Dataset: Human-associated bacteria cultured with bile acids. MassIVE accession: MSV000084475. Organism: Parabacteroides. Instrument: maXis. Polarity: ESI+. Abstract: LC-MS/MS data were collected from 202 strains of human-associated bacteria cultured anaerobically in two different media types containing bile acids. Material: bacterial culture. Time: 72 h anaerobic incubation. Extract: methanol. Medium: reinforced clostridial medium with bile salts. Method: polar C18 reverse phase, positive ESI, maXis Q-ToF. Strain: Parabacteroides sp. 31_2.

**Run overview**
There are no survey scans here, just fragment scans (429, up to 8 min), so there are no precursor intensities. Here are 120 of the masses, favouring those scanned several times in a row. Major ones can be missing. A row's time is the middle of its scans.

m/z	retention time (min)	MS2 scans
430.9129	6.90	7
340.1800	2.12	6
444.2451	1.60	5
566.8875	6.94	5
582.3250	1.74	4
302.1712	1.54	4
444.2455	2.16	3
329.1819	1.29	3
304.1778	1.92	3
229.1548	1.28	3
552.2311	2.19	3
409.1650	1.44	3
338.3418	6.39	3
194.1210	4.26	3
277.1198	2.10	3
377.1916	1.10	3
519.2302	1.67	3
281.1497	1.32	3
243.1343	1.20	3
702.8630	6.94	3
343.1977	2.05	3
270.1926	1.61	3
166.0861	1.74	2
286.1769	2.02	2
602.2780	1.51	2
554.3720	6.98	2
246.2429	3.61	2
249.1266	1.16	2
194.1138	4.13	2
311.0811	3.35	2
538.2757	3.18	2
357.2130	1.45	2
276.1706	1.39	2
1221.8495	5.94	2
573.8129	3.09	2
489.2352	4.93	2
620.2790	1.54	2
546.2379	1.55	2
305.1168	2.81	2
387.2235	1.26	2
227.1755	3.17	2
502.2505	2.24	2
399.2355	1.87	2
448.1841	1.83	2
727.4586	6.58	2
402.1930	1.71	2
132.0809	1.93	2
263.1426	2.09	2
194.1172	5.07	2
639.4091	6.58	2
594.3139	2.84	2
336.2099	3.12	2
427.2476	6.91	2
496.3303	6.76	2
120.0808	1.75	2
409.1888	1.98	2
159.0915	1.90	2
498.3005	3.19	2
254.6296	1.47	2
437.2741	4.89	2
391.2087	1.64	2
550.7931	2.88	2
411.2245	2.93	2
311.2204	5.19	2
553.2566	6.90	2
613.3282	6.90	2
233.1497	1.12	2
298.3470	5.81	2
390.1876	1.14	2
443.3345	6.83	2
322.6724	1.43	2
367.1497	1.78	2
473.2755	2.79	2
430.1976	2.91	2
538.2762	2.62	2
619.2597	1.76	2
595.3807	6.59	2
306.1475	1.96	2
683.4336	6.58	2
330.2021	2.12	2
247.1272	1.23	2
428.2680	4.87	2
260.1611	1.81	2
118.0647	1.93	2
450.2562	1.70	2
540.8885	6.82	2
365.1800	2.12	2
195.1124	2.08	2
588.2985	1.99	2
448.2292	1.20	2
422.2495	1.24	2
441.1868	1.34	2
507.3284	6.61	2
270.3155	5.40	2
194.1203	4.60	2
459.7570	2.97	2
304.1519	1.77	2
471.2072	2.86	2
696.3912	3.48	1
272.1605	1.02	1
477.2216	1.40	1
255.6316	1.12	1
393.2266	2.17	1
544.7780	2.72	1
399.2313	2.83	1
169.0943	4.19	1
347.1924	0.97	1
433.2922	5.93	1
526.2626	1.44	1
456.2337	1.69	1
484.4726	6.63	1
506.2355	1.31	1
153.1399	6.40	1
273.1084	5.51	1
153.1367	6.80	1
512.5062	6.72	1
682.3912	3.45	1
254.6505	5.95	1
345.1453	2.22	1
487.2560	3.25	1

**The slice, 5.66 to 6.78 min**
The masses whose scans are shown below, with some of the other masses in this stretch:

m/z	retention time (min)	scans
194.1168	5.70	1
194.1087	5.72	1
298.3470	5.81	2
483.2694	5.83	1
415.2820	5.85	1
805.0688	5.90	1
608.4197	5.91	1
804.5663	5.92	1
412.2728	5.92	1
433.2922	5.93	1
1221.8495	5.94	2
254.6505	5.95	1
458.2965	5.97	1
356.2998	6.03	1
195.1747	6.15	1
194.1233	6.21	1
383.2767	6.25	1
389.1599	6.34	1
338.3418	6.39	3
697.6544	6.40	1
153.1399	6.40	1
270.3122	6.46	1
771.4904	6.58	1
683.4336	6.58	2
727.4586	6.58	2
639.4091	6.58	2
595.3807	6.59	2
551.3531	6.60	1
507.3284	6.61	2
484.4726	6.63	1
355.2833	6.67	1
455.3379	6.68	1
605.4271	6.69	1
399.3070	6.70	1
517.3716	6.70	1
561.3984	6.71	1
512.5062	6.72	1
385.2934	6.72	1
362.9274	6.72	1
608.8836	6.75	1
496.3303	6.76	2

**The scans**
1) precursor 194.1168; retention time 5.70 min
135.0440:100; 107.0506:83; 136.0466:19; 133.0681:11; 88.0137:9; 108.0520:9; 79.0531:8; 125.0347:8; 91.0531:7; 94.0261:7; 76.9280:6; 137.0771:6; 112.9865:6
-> Ion formula probably C11H16NO2+. This scan alone may not settle the call.

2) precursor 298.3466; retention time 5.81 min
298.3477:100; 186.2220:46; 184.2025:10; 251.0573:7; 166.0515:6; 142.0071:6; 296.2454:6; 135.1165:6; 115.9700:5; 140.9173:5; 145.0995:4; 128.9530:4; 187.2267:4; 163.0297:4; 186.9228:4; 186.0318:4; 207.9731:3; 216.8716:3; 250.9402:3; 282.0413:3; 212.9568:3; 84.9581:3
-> Ion formula C20H44N+; adduct and structure open.

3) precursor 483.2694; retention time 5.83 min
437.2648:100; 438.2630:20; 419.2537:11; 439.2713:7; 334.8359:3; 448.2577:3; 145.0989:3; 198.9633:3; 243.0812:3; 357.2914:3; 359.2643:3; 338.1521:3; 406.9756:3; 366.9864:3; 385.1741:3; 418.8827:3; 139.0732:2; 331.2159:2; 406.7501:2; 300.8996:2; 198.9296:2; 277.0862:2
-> Losses from the precursor: CH2O2 to 437.2648, CH2O2 + H2O to 419.2537. Formula candidates: C24H39N2O8+, score 0.81. Top candidate: [M+H]+ of C24H38N2O8. Under C24H39N2O8+: fragments: 437.2648 C23H37N2O6+, 419.2537 C23H35N2O5+.

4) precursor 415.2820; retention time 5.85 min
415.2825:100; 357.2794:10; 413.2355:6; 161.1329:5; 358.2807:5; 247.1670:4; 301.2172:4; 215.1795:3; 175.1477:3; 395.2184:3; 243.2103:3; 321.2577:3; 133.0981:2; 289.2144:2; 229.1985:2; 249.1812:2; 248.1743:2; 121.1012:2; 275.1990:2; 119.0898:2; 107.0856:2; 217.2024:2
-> C24H40NaO4+; most likely C24H40O4 as [M+Na]+. No structure assigned. Likely class: Steroids and steroid derivatives.
Peak formulas, by exact mass:
415.2825: C24H40NaO4+ (precursor)
357.2794: C24H37O2+
321.2577: C24H33+
301.2172: C20H29O2+
249.1812: C14H26NaO2+
247.1670: C14H24NaO2+
243.2103: C18H27+
215.1795: C16H23+
175.1477: C13H19+
161.1329: C12H17+
121.1012: C9H13+
107.0856: C8H11+

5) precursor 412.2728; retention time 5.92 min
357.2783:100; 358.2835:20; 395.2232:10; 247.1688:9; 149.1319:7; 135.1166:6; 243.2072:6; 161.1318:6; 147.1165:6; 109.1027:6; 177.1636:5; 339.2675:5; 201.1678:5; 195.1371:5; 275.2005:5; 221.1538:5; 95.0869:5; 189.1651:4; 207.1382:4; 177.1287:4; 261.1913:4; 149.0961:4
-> Fragments with one fitting formula: 161.1318 C12H17+, 149.1319 C11H17+, 147.1165 C11H15+, 135.1166 C10H15+.

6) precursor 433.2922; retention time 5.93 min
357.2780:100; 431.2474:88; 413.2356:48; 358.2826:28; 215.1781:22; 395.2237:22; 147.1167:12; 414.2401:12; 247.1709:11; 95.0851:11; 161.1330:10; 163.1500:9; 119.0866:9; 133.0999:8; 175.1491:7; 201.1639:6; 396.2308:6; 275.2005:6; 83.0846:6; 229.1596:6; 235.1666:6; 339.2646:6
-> Ion formula C24H42NaO5+; adduct and structure open. This ion alone may not settle the call.

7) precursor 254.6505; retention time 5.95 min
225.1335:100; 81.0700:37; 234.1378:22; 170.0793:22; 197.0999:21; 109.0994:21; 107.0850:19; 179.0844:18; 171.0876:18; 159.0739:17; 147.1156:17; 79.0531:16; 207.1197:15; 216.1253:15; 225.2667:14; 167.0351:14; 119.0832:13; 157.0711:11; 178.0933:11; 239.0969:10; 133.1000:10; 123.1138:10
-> Not annotated.

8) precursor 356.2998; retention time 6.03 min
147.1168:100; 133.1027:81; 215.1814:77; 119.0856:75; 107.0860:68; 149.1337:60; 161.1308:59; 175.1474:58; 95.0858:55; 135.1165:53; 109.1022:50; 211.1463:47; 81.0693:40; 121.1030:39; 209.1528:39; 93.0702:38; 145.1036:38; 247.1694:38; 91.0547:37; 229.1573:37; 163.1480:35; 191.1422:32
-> Fragments with one fitting formula: 147.1168 C11H15+, 135.1165 C10H15+, 119.0856 C9H11+, 107.0860 C8H11+, 95.0858 C7H11+, 93.0702 C7H9+, 91.0547 C7H7+, 81.0693 C6H9+.

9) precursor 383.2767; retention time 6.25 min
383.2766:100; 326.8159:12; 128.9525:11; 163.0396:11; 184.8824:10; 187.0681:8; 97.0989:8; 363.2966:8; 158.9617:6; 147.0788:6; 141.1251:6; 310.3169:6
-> Ion formula probably C20H40NaO5+. This ion alone may not settle the call.

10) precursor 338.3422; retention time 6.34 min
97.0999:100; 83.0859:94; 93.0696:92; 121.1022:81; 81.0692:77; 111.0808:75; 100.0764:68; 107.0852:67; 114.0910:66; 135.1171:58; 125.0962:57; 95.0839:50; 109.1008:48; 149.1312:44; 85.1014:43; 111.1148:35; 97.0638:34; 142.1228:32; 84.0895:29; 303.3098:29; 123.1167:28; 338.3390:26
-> Ion formula C22H44NO+; adduct and structure open. Likely class: Fatty Acyls.
Peak formulas, by exact mass:
338.3390: C22H44NO+ (precursor)
142.1228: C8H16NO+
135.1171: C10H15+
125.0962: C8H13O+
123.1167: C9H15+
114.0910: C6H12NO+
111.0808: C7H11O+
109.1008: C8H13+
107.0852: C8H11+
100.0764: C5H10NO+
97.0638: C6H9O+
93.0696: C7H9+
85.1014: C6H13+
83.0859: C6H11+
81.0692: C6H9+

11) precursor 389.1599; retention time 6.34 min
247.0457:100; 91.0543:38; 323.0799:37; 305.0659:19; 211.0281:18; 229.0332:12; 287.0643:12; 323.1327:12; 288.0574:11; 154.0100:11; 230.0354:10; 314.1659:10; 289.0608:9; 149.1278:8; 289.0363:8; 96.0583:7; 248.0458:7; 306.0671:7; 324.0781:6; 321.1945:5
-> Fragments with one fitting formula: 149.1278 C6H17N2O2+, 91.0543 C7H7+.

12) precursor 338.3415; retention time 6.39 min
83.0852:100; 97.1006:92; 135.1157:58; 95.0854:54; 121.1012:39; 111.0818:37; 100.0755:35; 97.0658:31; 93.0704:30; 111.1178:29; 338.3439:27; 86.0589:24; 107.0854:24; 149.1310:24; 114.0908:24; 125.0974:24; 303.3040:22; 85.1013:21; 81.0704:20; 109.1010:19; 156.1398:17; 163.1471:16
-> C22H44NO+; most likely C22H43NO as [M+H]+. No structure assigned. Likely class: Fatty Acyls.
Peak formulas, by exact mass:
338.3439: C22H44NO+ (precursor)
303.3040: C22H39+
163.1471: C12H19+
121.1012: C9H13+
114.0908: C6H12NO+
109.1010: C8H13+
107.0854: C8H11+
100.0755: C5H10NO+
97.1006: C7H13+
95.0854: C7H11+
93.0704: C7H9+
85.1013: C6H13+
83.0852: C6H11+
81.0704: C6H9+

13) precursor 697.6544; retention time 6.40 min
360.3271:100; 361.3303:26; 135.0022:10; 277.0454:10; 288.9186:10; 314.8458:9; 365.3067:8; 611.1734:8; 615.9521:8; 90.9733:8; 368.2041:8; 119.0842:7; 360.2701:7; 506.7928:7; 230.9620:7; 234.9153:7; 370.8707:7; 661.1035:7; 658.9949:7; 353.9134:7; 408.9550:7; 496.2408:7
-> Appears at about the same time as scan 12, and together they fit one molecule, C22H43NO, as [M+H]+ there and [2M+Na]+ here. That would make the ion C44H86N2NaO2+.
Peak formulas, by exact mass:
360.3271: C24H42NO+

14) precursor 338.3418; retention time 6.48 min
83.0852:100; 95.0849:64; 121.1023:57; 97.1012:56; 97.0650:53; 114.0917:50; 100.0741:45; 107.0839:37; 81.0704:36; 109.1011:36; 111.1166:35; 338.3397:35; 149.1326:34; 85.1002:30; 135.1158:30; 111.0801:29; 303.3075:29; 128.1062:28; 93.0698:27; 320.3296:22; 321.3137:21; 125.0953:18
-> C22H44NO+; most likely C22H43NO as [M+H]+. No structure assigned. Likely class: Fatty Acyls.
Peak formulas, by exact mass:
338.3397: C22H44NO+ (precursor)
321.3137: C22H41O+
320.3296: C22H42N+
149.1326: C11H17+
135.1158: C10H15+
128.1062: C7H14NO+
125.0953: C8H13O+
114.0917: C6H12NO+
111.1166: C8H15+
111.0801: C7H11O+
109.1011: C8H13+
97.1012: C7H13+
97.0650: C6H9O+
95.0849: C7H11+
93.0698: C7H9+
85.1002: C6H13+
83.0852: C6H11+
81.0704: C6H9+

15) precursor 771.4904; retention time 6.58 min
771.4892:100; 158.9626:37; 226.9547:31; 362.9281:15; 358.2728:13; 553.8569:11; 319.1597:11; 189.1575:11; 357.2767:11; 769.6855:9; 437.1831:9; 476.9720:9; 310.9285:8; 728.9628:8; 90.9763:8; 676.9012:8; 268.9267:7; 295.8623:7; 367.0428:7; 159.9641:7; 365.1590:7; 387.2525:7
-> Ion formula probably C40H72N2O10P+. This scan alone may not settle the call.

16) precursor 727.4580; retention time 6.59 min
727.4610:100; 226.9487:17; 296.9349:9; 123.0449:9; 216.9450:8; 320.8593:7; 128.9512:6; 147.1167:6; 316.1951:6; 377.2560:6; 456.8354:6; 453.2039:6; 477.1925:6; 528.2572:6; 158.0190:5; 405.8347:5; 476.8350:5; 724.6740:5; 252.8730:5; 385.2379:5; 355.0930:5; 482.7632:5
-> Fragments with one fitting formula: 147.1167 C11H15+, 123.0449 C7H7O2+.

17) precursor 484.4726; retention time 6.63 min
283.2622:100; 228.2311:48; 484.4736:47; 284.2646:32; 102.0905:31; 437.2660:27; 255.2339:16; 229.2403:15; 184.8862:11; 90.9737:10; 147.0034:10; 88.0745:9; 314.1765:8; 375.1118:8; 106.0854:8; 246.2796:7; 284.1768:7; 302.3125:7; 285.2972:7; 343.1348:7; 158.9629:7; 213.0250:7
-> Ion formula probably C30H62NO3+.
Peak formulas, by exact mass:
484.4736: C30H62NO3+ (precursor)
283.2622: C18H35O2+
228.2311: C14H30NO+
106.0854: C4H12NO2+
102.0905: C5H12NO+

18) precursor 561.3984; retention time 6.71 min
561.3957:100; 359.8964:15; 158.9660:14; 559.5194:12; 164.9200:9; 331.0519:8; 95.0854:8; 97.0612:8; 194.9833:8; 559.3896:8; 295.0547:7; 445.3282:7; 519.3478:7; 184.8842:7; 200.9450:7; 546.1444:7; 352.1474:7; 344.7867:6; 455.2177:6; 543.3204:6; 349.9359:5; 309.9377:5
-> Ion formula probably C28H58NaO9+. This scan alone may not settle the call.

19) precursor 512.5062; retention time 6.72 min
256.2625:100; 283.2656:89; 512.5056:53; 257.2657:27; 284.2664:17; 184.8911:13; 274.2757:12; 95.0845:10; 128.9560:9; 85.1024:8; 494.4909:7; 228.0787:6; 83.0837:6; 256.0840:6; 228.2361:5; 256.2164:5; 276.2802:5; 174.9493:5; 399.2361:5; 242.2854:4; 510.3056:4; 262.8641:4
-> Ion formula C32H66NO3+; adduct and structure open. This scan alone may not settle the call.

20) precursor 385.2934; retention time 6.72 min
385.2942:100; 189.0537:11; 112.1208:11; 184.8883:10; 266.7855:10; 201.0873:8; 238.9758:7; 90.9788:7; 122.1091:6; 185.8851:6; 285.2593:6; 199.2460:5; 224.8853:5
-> Likely siloxane background ion. This scan alone may not settle the call.

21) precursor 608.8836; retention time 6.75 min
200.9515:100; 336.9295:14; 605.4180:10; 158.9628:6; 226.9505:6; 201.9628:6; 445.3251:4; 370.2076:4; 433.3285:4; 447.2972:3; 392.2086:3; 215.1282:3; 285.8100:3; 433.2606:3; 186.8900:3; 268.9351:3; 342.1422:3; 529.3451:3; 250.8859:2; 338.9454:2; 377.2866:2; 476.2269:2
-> Likely inorganic or metal-containing ion.

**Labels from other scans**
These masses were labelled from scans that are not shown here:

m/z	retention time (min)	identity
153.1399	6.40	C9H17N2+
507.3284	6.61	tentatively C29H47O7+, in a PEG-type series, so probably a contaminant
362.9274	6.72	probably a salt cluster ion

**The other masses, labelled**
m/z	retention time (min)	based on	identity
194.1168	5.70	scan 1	tentatively C11H16NO2+
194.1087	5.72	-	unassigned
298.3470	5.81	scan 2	probably C20H44N+
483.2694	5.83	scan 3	unassigned
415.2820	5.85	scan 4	probably C24H40O4 [M+Na]+
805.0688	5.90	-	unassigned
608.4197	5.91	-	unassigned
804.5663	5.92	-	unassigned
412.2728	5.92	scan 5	unassigned
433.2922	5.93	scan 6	probably C24H42NaO5+
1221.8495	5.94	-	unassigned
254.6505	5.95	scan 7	unassigned
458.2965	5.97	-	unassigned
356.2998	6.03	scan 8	unassigned
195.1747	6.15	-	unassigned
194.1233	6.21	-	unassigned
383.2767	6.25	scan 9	tentatively C20H40NaO5+
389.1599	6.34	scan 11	unassigned
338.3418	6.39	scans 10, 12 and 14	probably C22H43NO [M+H]+
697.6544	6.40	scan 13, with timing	probably [2M+Na]+ of the molecule that gives 338.3418 (C22H43NO)
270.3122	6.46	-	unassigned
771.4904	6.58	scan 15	tentatively C40H72N2O10P+
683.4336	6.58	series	likely an ethoxylated polymer, one of a series with steps of C2H4O
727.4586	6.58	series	likely an ethoxylated polymer, one of a series with steps of C2H4O
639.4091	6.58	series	likely an ethoxylated polymer, one of a series with steps of C2H4O
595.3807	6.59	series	likely an ethoxylated polymer, one of a series with steps of C2H4O
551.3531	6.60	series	likely an ethoxylated polymer, one of a series with steps of C2H4O
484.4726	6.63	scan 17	tentatively C30H62NO3+
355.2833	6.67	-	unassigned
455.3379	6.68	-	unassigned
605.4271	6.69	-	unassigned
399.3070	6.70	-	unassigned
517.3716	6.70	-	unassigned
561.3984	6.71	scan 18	tentatively C28H58NaO9+
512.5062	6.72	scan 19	probably C32H66NO3+
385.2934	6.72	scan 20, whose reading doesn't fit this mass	unassigned
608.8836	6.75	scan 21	probably an inorganic or metal-containing ion
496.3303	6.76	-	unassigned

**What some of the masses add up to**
- At 6.39 min, 2 masses probably come from one molecule, C22H43NO: 338.3418 [M+H]+ and 697.6544 [2M+Na]+.